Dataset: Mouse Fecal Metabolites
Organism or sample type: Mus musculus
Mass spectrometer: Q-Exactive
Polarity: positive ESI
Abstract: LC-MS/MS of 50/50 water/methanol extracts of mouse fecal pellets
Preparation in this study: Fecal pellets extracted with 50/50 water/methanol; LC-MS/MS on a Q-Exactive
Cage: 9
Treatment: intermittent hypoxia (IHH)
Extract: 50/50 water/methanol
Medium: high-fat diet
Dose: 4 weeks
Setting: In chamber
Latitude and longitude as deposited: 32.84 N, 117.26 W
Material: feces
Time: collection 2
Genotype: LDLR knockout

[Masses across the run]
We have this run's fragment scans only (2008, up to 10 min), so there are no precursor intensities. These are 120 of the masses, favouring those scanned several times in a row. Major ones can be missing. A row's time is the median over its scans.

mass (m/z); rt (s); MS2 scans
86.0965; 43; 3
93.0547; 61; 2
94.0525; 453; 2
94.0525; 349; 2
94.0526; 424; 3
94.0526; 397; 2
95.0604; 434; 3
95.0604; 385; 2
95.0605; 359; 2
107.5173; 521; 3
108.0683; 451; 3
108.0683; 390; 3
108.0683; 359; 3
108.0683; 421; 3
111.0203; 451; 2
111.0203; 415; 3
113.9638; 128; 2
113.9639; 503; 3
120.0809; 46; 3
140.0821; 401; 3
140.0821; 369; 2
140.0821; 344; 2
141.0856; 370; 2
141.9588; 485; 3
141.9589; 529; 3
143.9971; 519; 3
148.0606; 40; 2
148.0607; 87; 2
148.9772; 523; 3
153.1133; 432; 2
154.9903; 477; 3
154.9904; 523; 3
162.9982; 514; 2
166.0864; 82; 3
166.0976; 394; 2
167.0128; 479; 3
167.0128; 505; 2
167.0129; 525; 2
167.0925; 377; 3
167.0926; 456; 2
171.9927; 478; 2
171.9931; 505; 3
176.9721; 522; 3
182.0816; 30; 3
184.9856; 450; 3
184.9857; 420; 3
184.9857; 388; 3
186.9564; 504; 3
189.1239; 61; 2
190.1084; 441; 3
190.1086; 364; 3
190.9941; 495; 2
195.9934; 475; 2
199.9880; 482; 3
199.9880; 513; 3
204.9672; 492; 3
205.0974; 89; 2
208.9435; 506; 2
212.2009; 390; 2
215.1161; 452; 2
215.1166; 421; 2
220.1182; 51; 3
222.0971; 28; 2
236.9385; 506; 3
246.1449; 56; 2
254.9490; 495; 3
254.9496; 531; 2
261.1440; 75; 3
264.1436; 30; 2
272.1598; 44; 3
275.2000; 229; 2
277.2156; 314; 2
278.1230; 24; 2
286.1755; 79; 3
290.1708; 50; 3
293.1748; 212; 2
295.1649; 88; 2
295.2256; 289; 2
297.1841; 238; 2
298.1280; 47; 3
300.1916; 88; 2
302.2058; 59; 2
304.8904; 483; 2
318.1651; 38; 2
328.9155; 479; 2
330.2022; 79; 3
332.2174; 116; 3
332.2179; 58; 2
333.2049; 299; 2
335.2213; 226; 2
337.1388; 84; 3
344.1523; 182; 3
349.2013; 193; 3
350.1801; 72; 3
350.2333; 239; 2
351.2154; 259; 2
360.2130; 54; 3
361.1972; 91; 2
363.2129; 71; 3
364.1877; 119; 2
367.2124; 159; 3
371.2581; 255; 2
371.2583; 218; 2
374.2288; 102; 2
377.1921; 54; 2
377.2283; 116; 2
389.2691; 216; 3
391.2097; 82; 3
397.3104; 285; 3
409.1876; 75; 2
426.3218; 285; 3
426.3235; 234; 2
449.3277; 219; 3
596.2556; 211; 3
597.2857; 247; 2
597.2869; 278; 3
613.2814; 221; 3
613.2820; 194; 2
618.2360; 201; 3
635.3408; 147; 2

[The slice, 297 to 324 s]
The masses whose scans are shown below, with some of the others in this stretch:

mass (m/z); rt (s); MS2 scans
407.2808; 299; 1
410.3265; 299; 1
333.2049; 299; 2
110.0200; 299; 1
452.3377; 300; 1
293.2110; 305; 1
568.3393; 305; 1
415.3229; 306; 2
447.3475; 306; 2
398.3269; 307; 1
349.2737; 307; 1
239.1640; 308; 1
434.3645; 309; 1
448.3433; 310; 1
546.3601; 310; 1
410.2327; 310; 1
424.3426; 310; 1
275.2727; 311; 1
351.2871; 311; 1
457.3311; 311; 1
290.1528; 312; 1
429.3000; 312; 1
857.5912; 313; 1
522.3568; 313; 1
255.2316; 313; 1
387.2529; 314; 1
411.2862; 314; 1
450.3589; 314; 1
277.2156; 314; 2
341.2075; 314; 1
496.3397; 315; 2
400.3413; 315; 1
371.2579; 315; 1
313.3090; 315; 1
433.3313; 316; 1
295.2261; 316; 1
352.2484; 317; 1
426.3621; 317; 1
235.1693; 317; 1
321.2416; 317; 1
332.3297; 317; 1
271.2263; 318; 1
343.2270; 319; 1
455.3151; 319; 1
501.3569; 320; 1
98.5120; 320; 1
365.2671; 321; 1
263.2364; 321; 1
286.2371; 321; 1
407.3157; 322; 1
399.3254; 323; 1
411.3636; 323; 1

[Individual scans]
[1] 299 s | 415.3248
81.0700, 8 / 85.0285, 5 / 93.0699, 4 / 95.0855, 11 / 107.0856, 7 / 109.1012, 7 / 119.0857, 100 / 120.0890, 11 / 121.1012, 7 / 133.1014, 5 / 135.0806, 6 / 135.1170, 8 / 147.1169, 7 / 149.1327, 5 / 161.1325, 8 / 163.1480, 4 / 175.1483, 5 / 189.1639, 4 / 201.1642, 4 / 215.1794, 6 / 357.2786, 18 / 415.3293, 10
By mass alone: 161.1325 C12H17+, 135.1170 C10H15+, 119.0857 C9H11+, 95.0855 C7H11+, 81.0700 C6H9+. Ranked ion formulas (unconfirmed): C21H43N4O4+, score 0.36. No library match.

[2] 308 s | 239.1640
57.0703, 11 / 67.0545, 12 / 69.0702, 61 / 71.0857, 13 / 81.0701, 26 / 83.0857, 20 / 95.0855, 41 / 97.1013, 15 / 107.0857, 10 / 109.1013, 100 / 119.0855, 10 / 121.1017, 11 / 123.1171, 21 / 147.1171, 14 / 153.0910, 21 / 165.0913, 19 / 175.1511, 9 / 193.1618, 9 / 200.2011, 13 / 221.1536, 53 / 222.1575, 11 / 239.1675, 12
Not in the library, but it fragments like 1-methyl-4-(6-methylhept-5-en-2-yl)-2,3-dioxabicyclo[2.2.2]oct-5-ene (CC(C)=CCCC(C)C12C=CC(C)(CC1)OO2) offset by +1.9793 = +O -CH2. Likely C14H22O3, observed as [M+H]+. The link is tentative.

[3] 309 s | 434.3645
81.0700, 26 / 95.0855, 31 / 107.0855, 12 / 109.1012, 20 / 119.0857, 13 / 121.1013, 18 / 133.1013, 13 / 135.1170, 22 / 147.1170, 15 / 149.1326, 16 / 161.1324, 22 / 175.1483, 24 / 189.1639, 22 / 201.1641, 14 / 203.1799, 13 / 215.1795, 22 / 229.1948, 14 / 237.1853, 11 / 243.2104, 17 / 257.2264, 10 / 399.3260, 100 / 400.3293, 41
The ion is C27H48NO3+. Class: Steroids and steroid derivatives.

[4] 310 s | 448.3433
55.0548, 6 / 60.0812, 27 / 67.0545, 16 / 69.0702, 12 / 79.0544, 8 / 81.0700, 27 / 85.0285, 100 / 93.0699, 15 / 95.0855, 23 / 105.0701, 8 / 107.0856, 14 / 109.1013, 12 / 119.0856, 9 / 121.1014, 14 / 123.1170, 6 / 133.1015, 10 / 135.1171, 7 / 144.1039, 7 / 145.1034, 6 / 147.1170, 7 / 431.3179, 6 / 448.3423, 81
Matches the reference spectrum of CAR 20:4: C27H45NO4, ion [M+H]+.

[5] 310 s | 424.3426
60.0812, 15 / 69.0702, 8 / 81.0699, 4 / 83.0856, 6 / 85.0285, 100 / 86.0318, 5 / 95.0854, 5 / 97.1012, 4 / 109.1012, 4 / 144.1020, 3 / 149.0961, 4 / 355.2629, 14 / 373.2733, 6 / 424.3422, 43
The ion is C25H46NO4+.

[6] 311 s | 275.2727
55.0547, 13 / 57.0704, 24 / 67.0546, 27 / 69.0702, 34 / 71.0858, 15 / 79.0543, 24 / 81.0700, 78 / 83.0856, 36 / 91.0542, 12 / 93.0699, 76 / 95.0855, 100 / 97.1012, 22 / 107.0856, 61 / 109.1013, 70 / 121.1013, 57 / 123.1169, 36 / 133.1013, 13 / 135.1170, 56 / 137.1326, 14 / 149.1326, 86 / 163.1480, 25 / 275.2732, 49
The ion is C20H35+.

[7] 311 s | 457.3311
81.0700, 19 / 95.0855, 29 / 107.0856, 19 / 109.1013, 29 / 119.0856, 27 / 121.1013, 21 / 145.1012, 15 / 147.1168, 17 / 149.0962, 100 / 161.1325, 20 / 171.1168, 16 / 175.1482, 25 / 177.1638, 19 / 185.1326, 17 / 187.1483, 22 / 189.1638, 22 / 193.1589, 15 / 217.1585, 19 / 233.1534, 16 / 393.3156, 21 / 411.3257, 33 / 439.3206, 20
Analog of Betulonic acid (C=C(C)C1CCC2(C(=O)O)CCC3(C)C(CCC4C5(C)CCC(=O)C(C)(C)C5CCC43C)C12); mass difference +1.9793, +O -CH2. That gives C29H44O4 ([M+H]+). Treat the relationship as a lead only.

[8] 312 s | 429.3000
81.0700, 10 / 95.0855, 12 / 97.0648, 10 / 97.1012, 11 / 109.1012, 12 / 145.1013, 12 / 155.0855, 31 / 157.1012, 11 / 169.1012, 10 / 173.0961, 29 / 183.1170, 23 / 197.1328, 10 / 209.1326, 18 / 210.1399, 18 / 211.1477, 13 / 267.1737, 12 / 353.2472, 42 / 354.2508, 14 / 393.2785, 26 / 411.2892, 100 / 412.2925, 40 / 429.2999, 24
The ion is C27H41O4+.

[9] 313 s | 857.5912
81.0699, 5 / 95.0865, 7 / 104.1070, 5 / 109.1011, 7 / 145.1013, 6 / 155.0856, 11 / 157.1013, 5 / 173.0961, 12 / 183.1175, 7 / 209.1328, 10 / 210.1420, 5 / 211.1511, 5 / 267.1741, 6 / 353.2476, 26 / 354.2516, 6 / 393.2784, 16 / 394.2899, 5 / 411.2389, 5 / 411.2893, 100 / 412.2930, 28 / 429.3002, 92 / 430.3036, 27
The ion is C54H81O8+. Class: Steroids and steroid derivatives. Another ion of the same compound would help confirm this.

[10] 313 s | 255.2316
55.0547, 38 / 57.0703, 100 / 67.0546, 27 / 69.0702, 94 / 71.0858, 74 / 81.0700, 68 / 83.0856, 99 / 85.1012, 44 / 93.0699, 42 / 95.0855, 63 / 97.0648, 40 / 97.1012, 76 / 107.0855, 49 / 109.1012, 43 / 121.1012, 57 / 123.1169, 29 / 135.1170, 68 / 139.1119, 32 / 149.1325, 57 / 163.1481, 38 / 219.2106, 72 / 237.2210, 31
The ion is C16H31O2+.

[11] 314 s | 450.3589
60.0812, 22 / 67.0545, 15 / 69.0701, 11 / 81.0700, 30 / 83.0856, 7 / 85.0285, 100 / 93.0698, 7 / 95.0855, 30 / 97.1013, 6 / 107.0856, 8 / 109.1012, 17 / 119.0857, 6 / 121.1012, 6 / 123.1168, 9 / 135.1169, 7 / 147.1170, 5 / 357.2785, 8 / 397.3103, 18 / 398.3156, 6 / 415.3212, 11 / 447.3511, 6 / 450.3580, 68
The ion is C27H48NO4+. Class: Fatty Acyls.

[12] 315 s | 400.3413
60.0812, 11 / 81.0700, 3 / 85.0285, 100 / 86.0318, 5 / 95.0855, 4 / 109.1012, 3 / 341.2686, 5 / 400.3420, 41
Fragment formulas: 85.0285 C4H5O2+, 60.0812 C3H10N+. The ion is C23H46NO4+.

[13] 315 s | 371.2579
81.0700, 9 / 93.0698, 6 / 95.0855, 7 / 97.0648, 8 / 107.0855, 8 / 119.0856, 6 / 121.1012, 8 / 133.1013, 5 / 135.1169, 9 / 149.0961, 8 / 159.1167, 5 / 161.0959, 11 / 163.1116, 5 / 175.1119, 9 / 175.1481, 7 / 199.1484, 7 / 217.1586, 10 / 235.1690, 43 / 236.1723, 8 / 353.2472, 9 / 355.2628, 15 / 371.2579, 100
Assigned product ions: 235.1690 C15H23O2+, 161.0959 C11H13O+. The ion is C24H35O3+.

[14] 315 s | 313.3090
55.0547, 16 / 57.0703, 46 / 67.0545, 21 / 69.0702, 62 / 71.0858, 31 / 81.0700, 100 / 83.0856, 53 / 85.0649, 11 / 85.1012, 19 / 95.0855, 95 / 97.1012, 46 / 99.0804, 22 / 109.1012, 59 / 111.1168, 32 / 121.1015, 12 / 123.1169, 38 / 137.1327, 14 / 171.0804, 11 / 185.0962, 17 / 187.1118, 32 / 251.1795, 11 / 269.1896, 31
Likely formula C20H40O2 ([M+H]+, ion C20H41O2+).

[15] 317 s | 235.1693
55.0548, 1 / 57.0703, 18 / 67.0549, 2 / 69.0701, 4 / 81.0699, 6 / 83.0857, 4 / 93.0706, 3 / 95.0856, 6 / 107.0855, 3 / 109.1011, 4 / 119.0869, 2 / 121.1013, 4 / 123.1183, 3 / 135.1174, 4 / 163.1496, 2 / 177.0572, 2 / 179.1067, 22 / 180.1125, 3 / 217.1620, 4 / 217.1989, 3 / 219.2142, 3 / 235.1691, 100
Likely formula C15H22O2 ([M+H]+, ion C15H23O2+).
Possible structures for C15H22O2 [M+H]+ (probability): 3,5-Ditert-butyl-4-hydroxybenzaldehyde, CC(C)(C)c1cc(C=O)cc(C(C)(C)C)c1O (0.22); 3,5-Di-tert-butylsalicylaldehyde, CC(C)(C)c1cc(C=O)c(O)c(C(C)(C)C)c1 (0.13); 3,5-Di-tert-butylbenzoic acid, CC(C)(C)c1cc(C(=O)O)cc(C(C)(C)C)c1 (0.04); not listed (0.61)

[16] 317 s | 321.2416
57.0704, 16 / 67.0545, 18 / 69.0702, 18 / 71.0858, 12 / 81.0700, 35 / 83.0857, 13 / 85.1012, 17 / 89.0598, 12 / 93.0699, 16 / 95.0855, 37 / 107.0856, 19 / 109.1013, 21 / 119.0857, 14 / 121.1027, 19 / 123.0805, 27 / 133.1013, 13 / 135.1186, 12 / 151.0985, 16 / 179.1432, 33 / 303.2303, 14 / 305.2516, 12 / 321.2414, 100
Peaks explained: 179.1432 C12H19O+, 123.0805 C8H11O+, 95.0855 C7H11+, 81.0700 C6H9+. The ion is C20H33O3+.

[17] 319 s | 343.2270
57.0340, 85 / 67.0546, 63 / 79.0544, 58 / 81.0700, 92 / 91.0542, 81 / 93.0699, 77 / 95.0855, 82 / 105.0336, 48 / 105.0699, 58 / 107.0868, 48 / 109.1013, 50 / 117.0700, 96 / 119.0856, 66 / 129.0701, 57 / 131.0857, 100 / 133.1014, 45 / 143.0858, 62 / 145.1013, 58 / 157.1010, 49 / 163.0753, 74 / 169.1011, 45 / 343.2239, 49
The ion is C22H31O3+.

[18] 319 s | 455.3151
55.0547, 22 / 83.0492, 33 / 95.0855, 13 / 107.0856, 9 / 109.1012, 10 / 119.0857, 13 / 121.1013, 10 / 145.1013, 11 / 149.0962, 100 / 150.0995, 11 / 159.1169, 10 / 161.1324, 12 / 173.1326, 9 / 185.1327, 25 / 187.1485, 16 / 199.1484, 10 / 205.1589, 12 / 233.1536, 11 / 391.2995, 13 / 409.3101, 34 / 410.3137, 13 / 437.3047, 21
The ion is C29H43O4+.

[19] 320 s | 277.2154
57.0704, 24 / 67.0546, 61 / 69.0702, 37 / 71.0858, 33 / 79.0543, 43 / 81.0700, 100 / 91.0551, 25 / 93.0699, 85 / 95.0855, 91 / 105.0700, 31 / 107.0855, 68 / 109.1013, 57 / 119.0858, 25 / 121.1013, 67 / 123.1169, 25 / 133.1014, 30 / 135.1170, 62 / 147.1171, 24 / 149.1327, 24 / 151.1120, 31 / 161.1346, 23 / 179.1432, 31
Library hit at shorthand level: FA 18:4 | C18H28O2 | [M+H]+.

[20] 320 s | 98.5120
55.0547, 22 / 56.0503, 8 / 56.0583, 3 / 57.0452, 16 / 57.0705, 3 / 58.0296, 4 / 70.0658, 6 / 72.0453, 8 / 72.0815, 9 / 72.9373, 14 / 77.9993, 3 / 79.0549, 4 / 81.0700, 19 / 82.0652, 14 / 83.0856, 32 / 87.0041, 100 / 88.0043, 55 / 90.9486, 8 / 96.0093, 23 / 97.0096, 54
No confident formula. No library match.

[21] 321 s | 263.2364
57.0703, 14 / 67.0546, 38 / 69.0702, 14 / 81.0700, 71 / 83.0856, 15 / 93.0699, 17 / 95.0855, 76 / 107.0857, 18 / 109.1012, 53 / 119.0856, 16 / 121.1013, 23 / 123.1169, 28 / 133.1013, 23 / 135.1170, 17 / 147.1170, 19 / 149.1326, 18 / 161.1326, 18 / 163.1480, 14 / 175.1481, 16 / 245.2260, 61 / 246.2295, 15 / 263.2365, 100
The ion is C18H31O+. Class: Fatty Acyls.

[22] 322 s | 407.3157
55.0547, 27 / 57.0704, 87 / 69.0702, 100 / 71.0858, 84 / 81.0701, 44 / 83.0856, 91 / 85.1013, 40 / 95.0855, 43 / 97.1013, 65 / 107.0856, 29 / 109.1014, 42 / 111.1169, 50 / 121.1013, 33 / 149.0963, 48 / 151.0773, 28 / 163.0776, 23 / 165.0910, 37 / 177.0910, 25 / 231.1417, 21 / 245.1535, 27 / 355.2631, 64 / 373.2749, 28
Fragment formulas: 83.0856 C6H11+, 69.0702 C5H9+, 57.0704 C4H9+. Ion formula probably C25H43O4+.

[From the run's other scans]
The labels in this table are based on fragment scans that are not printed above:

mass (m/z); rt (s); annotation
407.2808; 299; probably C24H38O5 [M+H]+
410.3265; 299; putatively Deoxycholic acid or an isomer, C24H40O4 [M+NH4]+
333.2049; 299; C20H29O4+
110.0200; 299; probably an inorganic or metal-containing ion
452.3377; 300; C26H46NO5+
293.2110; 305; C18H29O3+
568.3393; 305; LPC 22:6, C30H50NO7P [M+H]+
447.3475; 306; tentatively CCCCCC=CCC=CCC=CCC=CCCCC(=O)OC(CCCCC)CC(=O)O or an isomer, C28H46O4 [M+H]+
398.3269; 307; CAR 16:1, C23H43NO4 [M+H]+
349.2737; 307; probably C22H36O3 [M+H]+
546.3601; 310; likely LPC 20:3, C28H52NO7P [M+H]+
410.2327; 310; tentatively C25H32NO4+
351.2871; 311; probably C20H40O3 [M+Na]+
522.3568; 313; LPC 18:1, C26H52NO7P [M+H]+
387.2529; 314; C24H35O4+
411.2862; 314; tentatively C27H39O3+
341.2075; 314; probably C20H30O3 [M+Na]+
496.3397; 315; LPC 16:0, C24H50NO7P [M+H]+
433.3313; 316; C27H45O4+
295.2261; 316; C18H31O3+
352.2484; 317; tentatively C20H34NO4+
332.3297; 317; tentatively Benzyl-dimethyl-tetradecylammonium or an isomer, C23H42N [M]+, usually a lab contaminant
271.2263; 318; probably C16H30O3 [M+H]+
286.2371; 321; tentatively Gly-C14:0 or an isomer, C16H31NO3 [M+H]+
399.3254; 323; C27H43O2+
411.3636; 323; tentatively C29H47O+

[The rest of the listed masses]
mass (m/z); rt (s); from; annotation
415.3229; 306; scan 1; no label
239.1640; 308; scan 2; probably C14H22O3 [M+H]+
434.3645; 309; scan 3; C27H48NO3+
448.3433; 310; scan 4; putatively CAR 20:4, C27H45NO4 [M+H]+
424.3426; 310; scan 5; C25H46NO4+
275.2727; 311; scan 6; C20H35+
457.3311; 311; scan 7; probably C29H44O4 [M+H]+
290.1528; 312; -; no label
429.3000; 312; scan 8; C27H41O4+
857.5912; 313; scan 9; probably C54H81O8+
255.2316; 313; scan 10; C16H31O2+
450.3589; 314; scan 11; C27H48NO4+
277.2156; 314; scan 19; putatively FA 18:4, C18H28O2 [M+H]+
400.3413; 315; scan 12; C23H46NO4+
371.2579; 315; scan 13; C24H35O3+
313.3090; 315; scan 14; probably C20H40O2 [M+H]+
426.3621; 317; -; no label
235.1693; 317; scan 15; probably C15H22O2 [M+H]+
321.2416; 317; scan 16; C20H33O3+
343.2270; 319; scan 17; C22H31O3+
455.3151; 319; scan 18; C29H43O4+
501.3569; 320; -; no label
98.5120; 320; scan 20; no label
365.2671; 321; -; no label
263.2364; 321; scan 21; C18H31O+
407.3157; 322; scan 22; tentatively C25H43O4+